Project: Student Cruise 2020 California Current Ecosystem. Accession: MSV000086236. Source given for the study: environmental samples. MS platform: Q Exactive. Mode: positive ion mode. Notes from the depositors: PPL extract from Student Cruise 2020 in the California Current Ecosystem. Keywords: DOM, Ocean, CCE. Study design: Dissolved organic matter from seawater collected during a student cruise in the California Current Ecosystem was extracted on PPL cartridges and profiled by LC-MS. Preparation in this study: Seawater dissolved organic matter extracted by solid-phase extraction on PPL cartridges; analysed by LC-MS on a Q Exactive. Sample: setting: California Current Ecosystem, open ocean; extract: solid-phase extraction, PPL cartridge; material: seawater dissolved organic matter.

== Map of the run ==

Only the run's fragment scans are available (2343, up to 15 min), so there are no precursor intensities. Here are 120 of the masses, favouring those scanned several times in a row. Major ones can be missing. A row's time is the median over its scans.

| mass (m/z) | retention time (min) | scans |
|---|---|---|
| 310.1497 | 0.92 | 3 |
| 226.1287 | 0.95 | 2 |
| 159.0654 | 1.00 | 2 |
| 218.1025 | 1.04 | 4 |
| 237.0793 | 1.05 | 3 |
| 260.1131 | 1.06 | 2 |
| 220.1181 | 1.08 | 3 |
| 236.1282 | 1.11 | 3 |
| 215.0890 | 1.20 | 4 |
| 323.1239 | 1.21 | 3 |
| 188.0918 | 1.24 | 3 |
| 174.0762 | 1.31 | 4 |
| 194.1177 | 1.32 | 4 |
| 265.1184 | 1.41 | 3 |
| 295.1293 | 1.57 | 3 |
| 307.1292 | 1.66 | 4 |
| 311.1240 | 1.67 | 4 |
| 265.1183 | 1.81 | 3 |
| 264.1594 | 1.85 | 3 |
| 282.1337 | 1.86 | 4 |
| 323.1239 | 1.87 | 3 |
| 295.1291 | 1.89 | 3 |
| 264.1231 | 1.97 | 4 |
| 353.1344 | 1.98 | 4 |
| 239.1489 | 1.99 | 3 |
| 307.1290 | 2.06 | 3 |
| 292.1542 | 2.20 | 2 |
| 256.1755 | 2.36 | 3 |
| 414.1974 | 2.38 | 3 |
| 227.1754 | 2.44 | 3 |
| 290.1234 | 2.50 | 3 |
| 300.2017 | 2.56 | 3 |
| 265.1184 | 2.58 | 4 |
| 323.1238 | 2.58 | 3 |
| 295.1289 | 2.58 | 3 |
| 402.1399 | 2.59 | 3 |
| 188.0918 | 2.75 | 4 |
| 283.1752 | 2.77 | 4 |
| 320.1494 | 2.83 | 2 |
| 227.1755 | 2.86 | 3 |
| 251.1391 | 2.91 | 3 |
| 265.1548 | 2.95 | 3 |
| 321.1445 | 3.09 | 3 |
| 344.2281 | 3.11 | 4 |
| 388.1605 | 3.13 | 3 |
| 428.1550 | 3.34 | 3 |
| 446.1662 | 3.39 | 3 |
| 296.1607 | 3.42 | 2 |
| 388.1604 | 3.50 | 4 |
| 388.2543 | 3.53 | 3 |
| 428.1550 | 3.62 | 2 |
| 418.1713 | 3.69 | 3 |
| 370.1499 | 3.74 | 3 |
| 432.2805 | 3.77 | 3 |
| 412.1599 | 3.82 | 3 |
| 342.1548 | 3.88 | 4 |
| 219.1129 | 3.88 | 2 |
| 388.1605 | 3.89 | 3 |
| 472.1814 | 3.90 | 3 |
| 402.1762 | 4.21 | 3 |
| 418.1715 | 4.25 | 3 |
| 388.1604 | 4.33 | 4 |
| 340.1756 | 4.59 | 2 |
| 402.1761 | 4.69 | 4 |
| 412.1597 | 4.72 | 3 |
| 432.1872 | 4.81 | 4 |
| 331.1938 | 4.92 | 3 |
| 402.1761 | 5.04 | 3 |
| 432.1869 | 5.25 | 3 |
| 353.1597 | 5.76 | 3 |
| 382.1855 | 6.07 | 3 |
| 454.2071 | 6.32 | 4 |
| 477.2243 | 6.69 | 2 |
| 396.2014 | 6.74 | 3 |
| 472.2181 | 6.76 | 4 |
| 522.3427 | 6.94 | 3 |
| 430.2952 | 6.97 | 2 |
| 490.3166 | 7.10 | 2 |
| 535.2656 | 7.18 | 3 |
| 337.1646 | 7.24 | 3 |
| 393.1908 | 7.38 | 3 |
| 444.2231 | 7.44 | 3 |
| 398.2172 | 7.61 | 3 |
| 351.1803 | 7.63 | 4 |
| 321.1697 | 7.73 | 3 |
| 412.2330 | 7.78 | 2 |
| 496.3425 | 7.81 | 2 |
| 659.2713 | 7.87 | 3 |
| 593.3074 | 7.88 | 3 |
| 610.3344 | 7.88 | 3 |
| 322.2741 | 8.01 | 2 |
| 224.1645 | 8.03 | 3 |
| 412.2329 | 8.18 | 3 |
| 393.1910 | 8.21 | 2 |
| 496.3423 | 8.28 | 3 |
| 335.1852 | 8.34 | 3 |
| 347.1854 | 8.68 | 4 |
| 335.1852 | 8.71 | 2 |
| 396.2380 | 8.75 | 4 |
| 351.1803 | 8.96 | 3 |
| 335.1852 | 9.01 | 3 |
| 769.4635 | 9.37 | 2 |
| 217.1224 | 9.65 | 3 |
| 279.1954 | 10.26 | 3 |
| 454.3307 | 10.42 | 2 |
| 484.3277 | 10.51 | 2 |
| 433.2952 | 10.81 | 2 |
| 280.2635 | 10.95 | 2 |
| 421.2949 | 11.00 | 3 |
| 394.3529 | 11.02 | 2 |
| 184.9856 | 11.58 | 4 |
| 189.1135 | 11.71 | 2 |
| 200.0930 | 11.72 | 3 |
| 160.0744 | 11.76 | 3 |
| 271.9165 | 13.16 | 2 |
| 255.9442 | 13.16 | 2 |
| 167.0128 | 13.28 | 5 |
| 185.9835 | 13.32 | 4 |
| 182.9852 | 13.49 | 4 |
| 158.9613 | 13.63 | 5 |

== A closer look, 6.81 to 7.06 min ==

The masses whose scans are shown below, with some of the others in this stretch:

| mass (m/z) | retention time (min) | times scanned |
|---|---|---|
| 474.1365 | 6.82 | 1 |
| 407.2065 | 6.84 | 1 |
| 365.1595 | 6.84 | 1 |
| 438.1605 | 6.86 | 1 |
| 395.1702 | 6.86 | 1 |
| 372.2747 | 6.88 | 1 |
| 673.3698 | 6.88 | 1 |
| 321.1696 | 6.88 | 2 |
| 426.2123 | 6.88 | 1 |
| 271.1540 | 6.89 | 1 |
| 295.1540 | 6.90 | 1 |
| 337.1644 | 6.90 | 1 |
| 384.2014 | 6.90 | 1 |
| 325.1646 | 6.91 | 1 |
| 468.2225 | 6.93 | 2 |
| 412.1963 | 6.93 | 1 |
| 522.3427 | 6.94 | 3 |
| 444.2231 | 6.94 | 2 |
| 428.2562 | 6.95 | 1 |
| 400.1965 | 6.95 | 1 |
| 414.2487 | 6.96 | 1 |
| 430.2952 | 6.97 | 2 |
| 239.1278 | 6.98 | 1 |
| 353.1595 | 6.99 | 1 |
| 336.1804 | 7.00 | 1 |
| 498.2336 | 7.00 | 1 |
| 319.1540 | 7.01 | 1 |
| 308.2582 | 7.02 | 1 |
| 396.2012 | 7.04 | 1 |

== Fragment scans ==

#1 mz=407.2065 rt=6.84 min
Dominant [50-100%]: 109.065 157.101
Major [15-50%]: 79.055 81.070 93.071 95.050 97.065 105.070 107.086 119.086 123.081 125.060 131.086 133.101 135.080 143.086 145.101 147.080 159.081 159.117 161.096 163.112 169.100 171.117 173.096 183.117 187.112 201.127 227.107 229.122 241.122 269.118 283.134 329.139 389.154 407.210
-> Likely formula C22H30O7 ([M+H]+, ion C22H31O7+). (p = 0.83)

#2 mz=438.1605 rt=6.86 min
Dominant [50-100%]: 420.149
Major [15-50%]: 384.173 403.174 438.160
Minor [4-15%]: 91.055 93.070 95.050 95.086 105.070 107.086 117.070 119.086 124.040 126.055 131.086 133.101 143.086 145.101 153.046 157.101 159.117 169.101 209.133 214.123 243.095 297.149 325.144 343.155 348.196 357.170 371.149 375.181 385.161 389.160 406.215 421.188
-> Small ions: 124.040 C6H6NO2+, 117.070 C9H9+, 105.070 C8H9+, 93.070 C7H9+, 91.055 C7H7+. No confident formula. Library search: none.

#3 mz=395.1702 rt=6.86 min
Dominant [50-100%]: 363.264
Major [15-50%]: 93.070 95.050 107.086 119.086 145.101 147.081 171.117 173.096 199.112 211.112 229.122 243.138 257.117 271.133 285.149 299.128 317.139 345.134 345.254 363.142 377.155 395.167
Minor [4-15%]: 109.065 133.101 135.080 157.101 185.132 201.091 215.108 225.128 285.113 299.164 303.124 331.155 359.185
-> Precursor loses CH2O2 + H2O to 331.155, C6H12O6 to 215.108. Likely formula C20H26O8 ([M+H]+, ion C20H27O8+). (p = 0.94)

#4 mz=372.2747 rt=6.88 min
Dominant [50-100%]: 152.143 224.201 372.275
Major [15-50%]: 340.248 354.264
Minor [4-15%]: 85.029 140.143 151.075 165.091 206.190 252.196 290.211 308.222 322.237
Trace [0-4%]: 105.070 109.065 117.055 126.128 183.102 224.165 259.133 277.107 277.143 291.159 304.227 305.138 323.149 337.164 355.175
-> Likely formula C20H37NO5 ([M+H]+, ion C20H38NO5+).

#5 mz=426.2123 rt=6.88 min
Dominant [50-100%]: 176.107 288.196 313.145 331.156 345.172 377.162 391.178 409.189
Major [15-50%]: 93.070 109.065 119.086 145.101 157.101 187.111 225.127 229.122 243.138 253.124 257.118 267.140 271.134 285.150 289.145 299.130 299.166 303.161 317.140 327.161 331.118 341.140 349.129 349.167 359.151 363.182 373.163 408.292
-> Fragment formulas: 391.178 C21H27O7+, 359.151 C20H23O6+, 345.172 C20H25O5+, 331.156 C19H23O5+, 313.145 C19H21O4+, 176.107 C11H14NO+. The ion is C21H32NO8+. (p = 1.00)

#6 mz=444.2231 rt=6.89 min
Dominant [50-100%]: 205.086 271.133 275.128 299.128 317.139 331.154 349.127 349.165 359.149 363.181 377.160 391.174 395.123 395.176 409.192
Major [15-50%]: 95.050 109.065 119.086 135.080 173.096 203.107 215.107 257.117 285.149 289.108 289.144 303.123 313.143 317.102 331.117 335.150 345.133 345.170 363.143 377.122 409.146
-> Likely formula C21H30O9 ([M+NH4]+, ion C21H34NO9+).

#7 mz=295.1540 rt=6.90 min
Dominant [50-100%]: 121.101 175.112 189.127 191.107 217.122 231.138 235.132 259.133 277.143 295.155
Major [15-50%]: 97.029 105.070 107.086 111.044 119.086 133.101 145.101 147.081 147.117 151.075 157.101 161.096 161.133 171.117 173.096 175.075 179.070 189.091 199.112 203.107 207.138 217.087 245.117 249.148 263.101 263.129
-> Precursor loses H2O to 277.143, CH4O to 263.129, 2 H2O to 259.133, CH2O2 + H2O to 231.138. Likely formula C16H22O5 ([M+H]+, ion C16H23O5+). (p = 0.96)

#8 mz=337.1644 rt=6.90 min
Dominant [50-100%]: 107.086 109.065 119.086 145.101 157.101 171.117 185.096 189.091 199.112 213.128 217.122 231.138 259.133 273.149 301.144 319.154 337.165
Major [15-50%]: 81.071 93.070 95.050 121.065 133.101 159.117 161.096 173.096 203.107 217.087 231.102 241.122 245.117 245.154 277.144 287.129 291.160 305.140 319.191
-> Precursor loses H2O to 319.154, 2 H2O to 301.144, CH2O2 + H2O to 273.149, C6H12O6 to 157.101. Assigned product ions: 319.154 C18H23O5+, 273.149 C17H21O3+, 157.101 C12H13+. Likely formula C18H24O6 ([M+H]+, ion C18H25O6+). (p = 0.89)

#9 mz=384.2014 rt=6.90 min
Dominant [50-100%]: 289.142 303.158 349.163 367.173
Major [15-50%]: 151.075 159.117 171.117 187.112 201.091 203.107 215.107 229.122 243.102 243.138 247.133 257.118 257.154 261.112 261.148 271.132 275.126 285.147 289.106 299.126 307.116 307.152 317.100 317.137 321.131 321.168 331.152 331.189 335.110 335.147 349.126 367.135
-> Tentative composition C19H30NO7+. This ion alone may not settle the call.

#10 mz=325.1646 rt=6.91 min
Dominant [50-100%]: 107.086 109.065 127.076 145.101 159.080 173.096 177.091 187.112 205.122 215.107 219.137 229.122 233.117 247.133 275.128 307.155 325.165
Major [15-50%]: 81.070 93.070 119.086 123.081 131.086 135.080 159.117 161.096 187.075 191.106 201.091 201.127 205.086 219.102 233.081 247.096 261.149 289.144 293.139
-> Precursor loses H2O to 307.155, CH4O to 293.139, 2 H2O to 289.144, CH2O2 + H2O to 261.149. Likely formula C17H24O6 ([M+H]+, ion C17H25O6+). (p = 0.76)

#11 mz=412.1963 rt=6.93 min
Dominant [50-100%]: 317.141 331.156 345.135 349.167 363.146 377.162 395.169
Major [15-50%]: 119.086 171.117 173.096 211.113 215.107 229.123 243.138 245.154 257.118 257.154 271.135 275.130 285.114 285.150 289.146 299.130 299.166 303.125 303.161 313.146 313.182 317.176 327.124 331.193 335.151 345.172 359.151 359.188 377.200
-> Likely formula C20H26O8 ([M+NH4]+, ion C20H30NO8+). (p = 0.98)

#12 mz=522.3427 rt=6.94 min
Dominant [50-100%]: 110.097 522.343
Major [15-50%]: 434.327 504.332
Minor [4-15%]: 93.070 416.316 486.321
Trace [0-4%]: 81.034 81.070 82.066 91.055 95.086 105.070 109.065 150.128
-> Assigned ions: 110.097 C7H12N+, 93.070 C7H9+. The ion is C29H48NO7+. (p = 0.99)

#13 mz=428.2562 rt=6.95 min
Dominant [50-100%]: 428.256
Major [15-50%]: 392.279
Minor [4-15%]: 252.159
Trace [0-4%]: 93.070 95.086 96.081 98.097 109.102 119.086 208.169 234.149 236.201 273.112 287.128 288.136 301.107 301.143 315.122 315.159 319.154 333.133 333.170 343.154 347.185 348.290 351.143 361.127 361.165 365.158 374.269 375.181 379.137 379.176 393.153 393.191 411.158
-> Small ions: 109.102 C8H13+, 98.097 C6H12N+, 96.081 C6H10N+, 95.086 C7H11+, 93.070 C7H9+. No confident formula. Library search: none.

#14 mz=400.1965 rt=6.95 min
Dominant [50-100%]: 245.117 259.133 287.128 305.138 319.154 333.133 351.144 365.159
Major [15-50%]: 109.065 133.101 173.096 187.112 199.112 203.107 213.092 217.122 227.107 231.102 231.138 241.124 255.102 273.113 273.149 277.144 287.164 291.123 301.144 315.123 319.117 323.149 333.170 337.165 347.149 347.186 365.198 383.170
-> Likely formula C19H26O8 ([M+NH4]+, ion C19H30NO8+).

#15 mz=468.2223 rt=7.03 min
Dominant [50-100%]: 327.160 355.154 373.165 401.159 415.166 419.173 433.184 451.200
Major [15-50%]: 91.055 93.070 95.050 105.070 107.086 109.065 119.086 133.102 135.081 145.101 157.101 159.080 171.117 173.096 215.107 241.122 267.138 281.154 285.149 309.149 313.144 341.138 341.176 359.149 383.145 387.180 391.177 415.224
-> Likely formula C23H30O9 ([M+NH4]+, ion C23H34NO9+). (p = 0.95)

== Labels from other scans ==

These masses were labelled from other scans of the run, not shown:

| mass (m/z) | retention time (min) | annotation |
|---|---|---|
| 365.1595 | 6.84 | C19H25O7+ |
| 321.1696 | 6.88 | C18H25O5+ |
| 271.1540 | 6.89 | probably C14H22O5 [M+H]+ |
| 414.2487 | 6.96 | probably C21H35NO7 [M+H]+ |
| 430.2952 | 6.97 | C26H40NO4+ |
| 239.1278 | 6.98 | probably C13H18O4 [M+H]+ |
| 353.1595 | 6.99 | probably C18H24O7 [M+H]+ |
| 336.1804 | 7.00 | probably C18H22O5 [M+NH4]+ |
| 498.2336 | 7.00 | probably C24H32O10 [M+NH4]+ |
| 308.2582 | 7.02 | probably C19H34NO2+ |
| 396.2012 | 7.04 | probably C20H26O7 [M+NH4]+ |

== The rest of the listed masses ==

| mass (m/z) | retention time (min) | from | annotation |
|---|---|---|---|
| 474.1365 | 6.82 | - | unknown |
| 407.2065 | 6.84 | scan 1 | probably C22H30O7 [M+H]+ |
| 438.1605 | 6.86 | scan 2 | unknown |
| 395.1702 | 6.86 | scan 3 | probably C20H26O8 [M+H]+ |
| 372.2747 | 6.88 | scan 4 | probably C20H37NO5 [M+H]+ |
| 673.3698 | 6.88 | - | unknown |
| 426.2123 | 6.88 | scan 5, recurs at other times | C21H32NO8+ (perhaps background, or a peak's tail) |
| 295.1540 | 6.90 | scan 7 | probably C16H22O5 [M+H]+ |
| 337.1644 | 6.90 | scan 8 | probably C18H24O6 [M+H]+ |
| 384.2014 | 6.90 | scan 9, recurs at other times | tentatively C19H30NO7+ (perhaps background, or a peak's tail) |
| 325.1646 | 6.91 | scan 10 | probably C17H24O6 [M+H]+ |
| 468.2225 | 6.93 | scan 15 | probably C23H30O9 [M+NH4]+ |
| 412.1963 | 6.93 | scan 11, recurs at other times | probably C20H26O8 [M+NH4]+ (perhaps background, or a peak's tail) |
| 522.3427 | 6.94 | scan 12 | C29H48NO7+ |
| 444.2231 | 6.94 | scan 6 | probably C21H30O9 [M+NH4]+ |
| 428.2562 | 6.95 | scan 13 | unknown |
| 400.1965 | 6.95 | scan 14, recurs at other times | probably C19H26O8 [M+NH4]+ (perhaps background, or a peak's tail) |
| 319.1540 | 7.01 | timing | probably [M+H]+ of the molecule that gives 336.1804 (C18H22O5) |

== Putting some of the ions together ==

- At 7.00 min, 2 masses probably come from one molecule, C18H22O5: 336.1804 [M+NH4]+ and 319.1540 [M+H]+.